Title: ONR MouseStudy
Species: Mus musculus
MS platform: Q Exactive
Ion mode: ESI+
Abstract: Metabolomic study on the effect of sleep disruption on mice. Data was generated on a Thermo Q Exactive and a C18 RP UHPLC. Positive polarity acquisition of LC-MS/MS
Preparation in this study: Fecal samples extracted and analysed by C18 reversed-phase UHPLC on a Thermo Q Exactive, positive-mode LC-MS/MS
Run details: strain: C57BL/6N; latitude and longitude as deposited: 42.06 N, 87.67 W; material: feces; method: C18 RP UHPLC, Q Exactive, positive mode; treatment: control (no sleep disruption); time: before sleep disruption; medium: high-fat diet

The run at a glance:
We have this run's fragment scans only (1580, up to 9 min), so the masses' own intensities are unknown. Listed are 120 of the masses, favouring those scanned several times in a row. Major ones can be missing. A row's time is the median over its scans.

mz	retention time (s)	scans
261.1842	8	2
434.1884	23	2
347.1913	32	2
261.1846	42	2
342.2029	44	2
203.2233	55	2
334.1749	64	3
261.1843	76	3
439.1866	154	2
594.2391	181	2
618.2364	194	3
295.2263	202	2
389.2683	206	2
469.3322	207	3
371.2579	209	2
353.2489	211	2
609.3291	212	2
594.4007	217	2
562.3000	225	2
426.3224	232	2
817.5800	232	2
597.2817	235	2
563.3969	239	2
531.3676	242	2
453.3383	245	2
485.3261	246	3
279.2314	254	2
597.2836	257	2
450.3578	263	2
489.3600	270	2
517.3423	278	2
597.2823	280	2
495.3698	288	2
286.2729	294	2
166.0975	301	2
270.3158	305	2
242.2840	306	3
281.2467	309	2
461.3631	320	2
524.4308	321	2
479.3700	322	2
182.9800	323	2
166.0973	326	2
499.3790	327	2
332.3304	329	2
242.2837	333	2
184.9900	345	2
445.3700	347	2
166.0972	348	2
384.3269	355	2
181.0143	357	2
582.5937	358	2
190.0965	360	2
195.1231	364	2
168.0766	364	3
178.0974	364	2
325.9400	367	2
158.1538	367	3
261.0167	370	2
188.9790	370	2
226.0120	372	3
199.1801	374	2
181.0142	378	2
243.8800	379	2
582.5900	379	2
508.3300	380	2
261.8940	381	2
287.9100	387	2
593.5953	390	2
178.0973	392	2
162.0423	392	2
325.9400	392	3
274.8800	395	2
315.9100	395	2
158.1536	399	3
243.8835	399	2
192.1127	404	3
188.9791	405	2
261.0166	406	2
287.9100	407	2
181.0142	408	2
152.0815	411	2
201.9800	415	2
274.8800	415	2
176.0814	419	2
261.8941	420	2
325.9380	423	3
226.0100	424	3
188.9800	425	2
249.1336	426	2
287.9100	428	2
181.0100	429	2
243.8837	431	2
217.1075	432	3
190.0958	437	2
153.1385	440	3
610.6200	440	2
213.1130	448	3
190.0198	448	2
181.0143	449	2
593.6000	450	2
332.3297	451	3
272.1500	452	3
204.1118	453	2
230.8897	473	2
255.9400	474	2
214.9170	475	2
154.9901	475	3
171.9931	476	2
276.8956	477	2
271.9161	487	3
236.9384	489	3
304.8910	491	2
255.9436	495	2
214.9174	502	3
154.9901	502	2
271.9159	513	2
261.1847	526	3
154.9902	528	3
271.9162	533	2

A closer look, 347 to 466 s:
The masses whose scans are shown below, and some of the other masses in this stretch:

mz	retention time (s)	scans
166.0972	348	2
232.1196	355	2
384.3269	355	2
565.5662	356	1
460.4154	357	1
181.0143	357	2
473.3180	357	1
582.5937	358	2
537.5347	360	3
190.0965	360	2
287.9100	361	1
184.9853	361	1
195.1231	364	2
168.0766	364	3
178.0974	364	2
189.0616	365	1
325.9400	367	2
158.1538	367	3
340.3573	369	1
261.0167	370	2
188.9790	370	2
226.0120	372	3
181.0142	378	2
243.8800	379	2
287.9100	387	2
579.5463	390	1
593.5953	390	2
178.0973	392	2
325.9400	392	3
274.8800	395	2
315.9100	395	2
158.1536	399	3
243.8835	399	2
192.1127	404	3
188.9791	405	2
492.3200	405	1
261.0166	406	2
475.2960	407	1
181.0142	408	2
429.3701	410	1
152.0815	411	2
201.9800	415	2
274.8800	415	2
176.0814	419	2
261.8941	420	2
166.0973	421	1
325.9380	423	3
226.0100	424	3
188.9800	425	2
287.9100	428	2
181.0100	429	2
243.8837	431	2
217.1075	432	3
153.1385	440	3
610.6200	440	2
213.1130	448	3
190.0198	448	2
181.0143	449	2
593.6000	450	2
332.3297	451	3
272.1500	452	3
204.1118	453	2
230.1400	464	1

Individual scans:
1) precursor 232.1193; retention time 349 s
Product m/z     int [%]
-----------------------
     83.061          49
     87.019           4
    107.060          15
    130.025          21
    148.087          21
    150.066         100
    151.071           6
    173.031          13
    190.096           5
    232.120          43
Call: C11H14N5O+; most likely C11H13N5O as [M+H]+. No structure assigned. (p = 0.84)

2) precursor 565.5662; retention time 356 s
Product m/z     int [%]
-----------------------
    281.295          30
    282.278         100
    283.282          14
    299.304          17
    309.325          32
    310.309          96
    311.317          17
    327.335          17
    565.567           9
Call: Likely N-[2-(hexadecanoylamino)ethyl]octadecanamide, CCCCCCCCCCCCCCCCCC(=O)NCCNC(=O)CCCCCCCCCCCCCCC or a close isomer (C36H72N2O2, [M+H]+). (p = 0.73)

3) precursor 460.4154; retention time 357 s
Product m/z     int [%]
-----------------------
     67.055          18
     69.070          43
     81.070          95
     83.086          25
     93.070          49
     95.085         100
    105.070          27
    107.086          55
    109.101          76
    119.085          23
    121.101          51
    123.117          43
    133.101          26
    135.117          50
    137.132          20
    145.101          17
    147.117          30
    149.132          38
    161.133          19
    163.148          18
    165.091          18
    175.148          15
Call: C30H54NO2+; most likely C30H50O2 as [M+NH4]+. No structure assigned. (p = 0.95).
Structure candidates for C30H50O2 [M+NH4]+, most likely first: diepoxysqualene, CC(=CCCC=C(C)CCC=C(C)CCC1OC1(C)C)CCC=C(C)CCC1OC1(C)C: 20%; CC(=CCCC=C(C)CCC1OC1(C)C)CCC=C(C)CCC=C(C)CCC1OC1(C)C: 3%; none of these: 77%

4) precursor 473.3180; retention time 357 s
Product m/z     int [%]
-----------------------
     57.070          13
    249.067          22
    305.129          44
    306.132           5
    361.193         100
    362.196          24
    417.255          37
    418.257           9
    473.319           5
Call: Assigned ions: 361.193 C21H30O3P+, 305.129 C17H22O3P+. C29H46O3P+; most likely C29H45O3P as [M+H]+. No structure assigned. (p = 0.94).
Structure candidates for C29H45O3P [M+H]+, most likely first: CC(C)(C)c1ccc(OP(C)(=O)Oc2ccc(C(C)(C)C)cc2C(C)(C)C)c(C(C)(C)C)c1: 25%; bis(2,4-ditert-butylphenyl) methyl phosphite, COP(Oc1ccc(C(C)(C)C)cc1C(C)(C)C)Oc1ccc(C(C)(C)C)cc1C(C)(C)C: 14%; Cc1cc(C(C)(C)C)c(OP(O)Oc2ccc(C(C)(C)C)cc2C(C)(C)C)c(C(C)(C)C)c1: 11%; none of these: 50%

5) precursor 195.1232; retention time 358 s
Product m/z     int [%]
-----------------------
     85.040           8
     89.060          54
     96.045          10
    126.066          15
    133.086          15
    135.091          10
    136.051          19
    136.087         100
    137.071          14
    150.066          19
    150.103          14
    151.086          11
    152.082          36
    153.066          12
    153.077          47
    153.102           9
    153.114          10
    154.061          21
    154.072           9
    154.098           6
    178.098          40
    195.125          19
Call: Precursor loses NH3 to 178.098, C3H6 to 153.077, C2H7N to 150.066, C3H9N to 136.051. Ion formula probably C9H15N4O+. Another ion of the same compound would help confirm this. (p = 0.79)

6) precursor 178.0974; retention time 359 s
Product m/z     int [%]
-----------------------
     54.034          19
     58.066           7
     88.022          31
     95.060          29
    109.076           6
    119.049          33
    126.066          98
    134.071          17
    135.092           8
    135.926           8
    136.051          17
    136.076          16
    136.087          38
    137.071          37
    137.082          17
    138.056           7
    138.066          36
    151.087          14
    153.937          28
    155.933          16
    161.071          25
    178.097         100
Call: Assigned ions: 136.087 C7H10N3+, 126.066 C5H8N3O+. Composition C9H12N3O+; not identified further. (p = 0.92)

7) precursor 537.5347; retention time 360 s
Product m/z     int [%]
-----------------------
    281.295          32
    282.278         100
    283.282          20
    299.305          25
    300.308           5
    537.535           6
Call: [M+H]+ of C34H68N2O2; a weak lead is N-[2-(hexadecanoylamino)ethyl]hexadecanamide, CCCCCCCCCCCCCCCC(=O)NCCNC(=O)CCCCCCCCCCCCCCC or something close to it. (p = 0.68)

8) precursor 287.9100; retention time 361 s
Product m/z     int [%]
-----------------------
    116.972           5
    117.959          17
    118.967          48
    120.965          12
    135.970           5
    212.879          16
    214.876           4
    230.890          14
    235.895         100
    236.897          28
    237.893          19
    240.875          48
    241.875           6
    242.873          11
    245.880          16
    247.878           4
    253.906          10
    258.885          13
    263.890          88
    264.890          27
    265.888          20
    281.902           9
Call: Likely inorganic or metal-containing ion. (p = 0.80)

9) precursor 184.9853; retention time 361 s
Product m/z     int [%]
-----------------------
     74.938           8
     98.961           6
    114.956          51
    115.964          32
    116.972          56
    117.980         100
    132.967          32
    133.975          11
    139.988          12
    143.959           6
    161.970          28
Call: Likely inorganic or metal-containing ion. (p = 0.80)

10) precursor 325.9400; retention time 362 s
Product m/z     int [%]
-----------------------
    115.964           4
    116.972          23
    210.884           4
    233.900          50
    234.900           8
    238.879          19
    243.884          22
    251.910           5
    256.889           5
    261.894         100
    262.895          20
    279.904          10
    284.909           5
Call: Likely inorganic or metal-containing ion. (p = 0.80)

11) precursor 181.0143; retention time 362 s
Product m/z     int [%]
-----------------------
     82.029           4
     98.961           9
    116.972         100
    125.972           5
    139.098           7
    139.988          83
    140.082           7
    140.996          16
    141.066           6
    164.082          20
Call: Reads as nickel adduct ion (NiC6H9N3+). (p = 0.54)

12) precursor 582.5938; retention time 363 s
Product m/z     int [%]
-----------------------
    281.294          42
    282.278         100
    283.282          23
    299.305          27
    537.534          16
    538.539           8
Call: Assigned product ions: 537.534 C34H69N2O2+, 299.305 C18H39N2O+, 282.278 C18H36NO+, 281.294 C18H37N2+. Likely N-[2-(hexadecanoylamino)ethyl]octadecanamide, CCCCCCCCCCCCCCCCCC(=O)NCCNC(=O)CCCCCCCCCCCCCCC or a close isomer (C36H72N2O2, [M+NH4]+). (p = 0.71)

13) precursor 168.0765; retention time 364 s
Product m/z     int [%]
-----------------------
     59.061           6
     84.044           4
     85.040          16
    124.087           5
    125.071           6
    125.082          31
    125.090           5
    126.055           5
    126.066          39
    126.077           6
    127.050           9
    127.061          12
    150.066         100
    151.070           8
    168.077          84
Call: C7H10N3O2+; most likely C7H9N3O2 as [M+H]+. No structure assigned. (p = 0.94).
Structure candidates for C7H9N3O2 [M+H]+, most likely first: N-(6-methoxypyrimidin-4-yl)acetamide, COc1cc(NC(C)=O)ncn1: 6%; CC(=O)c1c(N)nc(C)[nH]c1=O (in silico): 4%; N-(2-methyl-6-oxo-1H-pyrimidin-4-yl)acetamide, CC(=O)Nc1cc(=O)[nH]c(C)n1 (in silico): 3%; none of these: 87%

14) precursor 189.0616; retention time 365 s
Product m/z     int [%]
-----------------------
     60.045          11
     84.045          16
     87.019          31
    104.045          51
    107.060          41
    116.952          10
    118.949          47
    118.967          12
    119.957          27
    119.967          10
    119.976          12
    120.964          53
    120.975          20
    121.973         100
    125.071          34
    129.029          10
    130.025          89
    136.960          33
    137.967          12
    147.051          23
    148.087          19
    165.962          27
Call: Precursor loses C2H2O to 147.051. C5H9N4O4+; most likely C5H8N4O4 as [M+H]+. No structure assigned. Much of the strong signal is not assigned to this ion.

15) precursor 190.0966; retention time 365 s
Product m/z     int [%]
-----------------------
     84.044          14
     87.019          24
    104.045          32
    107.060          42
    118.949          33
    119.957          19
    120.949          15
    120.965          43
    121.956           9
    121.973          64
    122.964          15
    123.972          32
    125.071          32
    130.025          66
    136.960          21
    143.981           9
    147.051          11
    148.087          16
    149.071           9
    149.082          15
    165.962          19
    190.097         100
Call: Precursor loses C2H2O to 148.087. Ion formula probably C10H12N3O+. This spectrum alone may not be enough to confirm it. Much of the strong signal is not assigned to this ion.

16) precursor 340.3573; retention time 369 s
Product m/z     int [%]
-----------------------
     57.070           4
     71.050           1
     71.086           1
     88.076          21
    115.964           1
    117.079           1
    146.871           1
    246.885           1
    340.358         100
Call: C22H46NO+; most likely C22H45NO as [M+H]+. No structure assigned. (p = 0.98).
Structure candidates for C22H45NO [M+H]+, most likely first: N-octadecylbutanamide, CCCCCCCCCCCCCCCCCCNC(=O)CCC: 47%; 2-methyl-N-octadecylpropanamide, CCCCCCCCCCCCCCCCCCNC(=O)C(C)C: 4%; none of these: 49%

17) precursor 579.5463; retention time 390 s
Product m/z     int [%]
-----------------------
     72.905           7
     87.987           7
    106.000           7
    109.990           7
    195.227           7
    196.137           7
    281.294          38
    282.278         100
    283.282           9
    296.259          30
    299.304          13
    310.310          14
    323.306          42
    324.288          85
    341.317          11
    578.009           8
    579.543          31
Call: C36H71N2O3+; most likely C36H70N2O3 as [M+H]+. No structure assigned. (p = 0.95).
Structure candidates for C36H70N2O3 [M+H]+, most likely first: CCCCCCCCCCCCCCCC(=O)NCCN(C(C)=O)C(=O)CCCCCCCCCCCCCCC (in silico): 22%; none of these: 78%

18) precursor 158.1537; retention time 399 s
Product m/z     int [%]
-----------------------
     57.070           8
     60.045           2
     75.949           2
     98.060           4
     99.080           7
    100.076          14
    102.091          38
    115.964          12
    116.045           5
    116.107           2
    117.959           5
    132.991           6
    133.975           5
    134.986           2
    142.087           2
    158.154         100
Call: Peaks explained: 102.091 C5H12NO+, 100.076 C5H10NO+. C9H20NO+; most likely C9H19NO as [M+H]+. No structure assigned. (p = 0.93)

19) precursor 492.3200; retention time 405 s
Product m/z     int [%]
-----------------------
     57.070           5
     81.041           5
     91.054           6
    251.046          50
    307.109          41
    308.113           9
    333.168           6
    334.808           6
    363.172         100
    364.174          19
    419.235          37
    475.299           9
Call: Fragments: 419.235 C24H36O4P+, 363.172 C20H28O4P+, 307.109 C16H20O4P+, 251.046 C12H12O4P+. [M+NH4]+ of C28H43O4P; best candidate, uncertain: bis(2,4-ditert-butylphenyl) hydrogen phosphate, CC(C)(C)c1ccc(OP(=O)(O)Oc2ccc(C(C)(C)C)cc2C(C)(C)C)c(C(C)(C)C)c1. (p = 0.64). Likely class: Organic phosphoric acids and derivatives.
Structure candidates for C28H43O4P [M+NH4]+, most likely first: bis(2,4-ditert-butylphenyl) hydrogen phosphate, CC(C)(C)c1ccc(OP(=O)(O)Oc2ccc(C(C)(C)C)cc2C(C)(C)C)c(C(C)(C)C)c1: 64%; bis(2,6-ditert-butylphenyl) hydrogen phosphate, CC(C)(C)c1cccc(C(C)(C)C)c1OP(=O)(O)Oc1c(C(C)(C)C)cccc1C(C)(C)C: 4%; bis(3,5-ditert-butylphenyl) hydrogen phosphate, CC(C)(C)c1cc(OP(=O)(O)Oc2cc(C(C)(C)C)cc(C(C)(C)C)c2)cc(C(C)(C)C)c1: 3%; none of these: 29%

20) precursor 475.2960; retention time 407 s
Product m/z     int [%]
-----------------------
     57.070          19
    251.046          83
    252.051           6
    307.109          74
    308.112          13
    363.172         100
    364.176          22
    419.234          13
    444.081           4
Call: Comes out with scan 19, and the two masses fit one molecule, C28H43O4P, as [M+NH4]+ there and [M+H]+ here. So this ion is probably C28H44O4P+.

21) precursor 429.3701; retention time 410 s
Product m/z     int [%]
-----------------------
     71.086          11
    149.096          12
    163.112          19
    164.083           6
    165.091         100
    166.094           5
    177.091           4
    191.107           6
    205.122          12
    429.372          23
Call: Peaks explained: 205.122 C13H17O2+, 165.091 C10H13O2+, 163.112 C11H15O+, 149.096 C10H13O+. Composition C29H49O2+; not identified further. (p = 0.98). Likely class: Prenol lipids.
Structure candidates for C29H48O2 [M+H]+, most likely first: Cc1c(C)c2c(c(C)c1O)CCC(C)(C=CCC(C)CCCC(C)CCCC(C)C)O2: 26%; none of these: 74%

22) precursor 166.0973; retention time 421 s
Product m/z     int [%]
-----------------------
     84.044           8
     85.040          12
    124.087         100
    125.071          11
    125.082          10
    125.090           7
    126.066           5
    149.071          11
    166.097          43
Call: Assigned ions: 125.071 C6H9N2O+, 124.087 C6H10N3+, 85.040 C3H5N2O+. Composition C8H12N3O+; not identified further. (p = 0.99)

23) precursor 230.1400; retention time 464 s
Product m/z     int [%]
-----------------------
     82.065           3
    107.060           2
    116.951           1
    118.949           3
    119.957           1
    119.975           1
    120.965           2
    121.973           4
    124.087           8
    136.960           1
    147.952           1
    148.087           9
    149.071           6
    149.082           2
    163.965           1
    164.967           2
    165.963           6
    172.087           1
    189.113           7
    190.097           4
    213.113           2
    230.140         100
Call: Composition C12H16N5+; not identified further. (p = 0.93)

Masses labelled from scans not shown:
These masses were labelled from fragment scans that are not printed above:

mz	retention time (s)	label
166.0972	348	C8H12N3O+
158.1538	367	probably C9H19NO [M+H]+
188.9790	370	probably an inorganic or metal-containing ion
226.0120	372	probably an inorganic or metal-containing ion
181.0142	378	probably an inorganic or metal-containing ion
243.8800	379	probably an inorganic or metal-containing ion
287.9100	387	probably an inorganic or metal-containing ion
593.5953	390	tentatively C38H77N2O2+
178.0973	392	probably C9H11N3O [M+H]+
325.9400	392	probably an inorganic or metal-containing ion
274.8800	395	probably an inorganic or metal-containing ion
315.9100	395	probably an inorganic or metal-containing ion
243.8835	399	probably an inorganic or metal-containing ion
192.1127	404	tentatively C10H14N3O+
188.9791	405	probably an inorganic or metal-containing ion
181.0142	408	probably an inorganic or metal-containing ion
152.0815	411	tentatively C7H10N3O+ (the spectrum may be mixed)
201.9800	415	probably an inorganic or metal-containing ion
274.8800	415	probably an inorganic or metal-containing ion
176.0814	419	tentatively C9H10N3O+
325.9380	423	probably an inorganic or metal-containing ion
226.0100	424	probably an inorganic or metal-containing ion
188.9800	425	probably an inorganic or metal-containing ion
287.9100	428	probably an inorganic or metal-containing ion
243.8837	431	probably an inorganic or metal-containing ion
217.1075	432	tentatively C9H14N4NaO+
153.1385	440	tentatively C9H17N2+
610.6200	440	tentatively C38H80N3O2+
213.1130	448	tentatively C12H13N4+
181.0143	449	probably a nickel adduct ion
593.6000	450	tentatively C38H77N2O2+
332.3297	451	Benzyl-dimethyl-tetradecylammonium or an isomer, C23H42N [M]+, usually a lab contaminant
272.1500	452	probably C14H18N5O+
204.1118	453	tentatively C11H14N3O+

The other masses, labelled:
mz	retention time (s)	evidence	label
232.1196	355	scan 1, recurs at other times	probably C11H13N5O [M+H]+ (perhaps background, or a peak's tail)
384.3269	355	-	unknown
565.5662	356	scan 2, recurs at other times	likely N-[2-(hexadecanoylamino)ethyl]octadecanamide or an isomer, C36H72N2O2 [M+H]+, usually a lab contaminant (perhaps background, or a peak's tail)
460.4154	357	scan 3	probably C30H50O2 [M+NH4]+
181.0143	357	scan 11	probably a nickel adduct ion
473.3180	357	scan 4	probably C29H45O3P [M+H]+
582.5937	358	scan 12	likely N-[2-(hexadecanoylamino)ethyl]octadecanamide or an isomer, C36H72N2O2 [M+NH4]+, usually a lab contaminant
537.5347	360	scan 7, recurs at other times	tentatively N-[2-(hexadecanoylamino)ethyl]hexadecanamide or an isomer, C34H68N2O2 [M+H]+, usually a lab contaminant (perhaps background, or a peak's tail)
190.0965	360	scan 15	tentatively C10H12N3O+ (the spectrum may be mixed)
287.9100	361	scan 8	probably an inorganic or metal-containing ion
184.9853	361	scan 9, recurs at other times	probably an inorganic or metal-containing ion (perhaps background, or a peak's tail)
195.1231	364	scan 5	tentatively C9H15N4O+
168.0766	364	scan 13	probably C7H9N3O2 [M+H]+
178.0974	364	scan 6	C9H12N3O+
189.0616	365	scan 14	probably C5H8N4O4 [M+H]+ (the spectrum may be mixed)
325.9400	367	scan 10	probably an inorganic or metal-containing ion
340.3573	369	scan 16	probably C22H45NO [M+H]+
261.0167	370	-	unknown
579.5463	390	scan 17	probably C36H70N2O3 [M+H]+
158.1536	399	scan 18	probably C9H19NO [M+H]+
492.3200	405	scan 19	tentatively bis(2,4-ditert-butylphenyl) hydrogen phosphate, C28H43O4P [M+NH4]+, usually a lab contaminant
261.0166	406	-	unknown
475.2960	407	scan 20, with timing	probably [M+H]+ of the molecule that gives 492.3200 (C28H43O4P), usually a lab contaminant
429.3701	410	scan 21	C29H49O2+
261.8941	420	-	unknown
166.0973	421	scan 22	C8H12N3O+
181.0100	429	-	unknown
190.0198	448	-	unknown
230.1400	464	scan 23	C12H16N5+

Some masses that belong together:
- At 405 s, 2 masses probably come from one molecule, tentatively bis(2,4-ditert-butylphenyl) hydrogen phosphate (C28H43O4P), usually a lab contaminant: 492.3200 [M+NH4]+ and 475.2960 [M+H]+.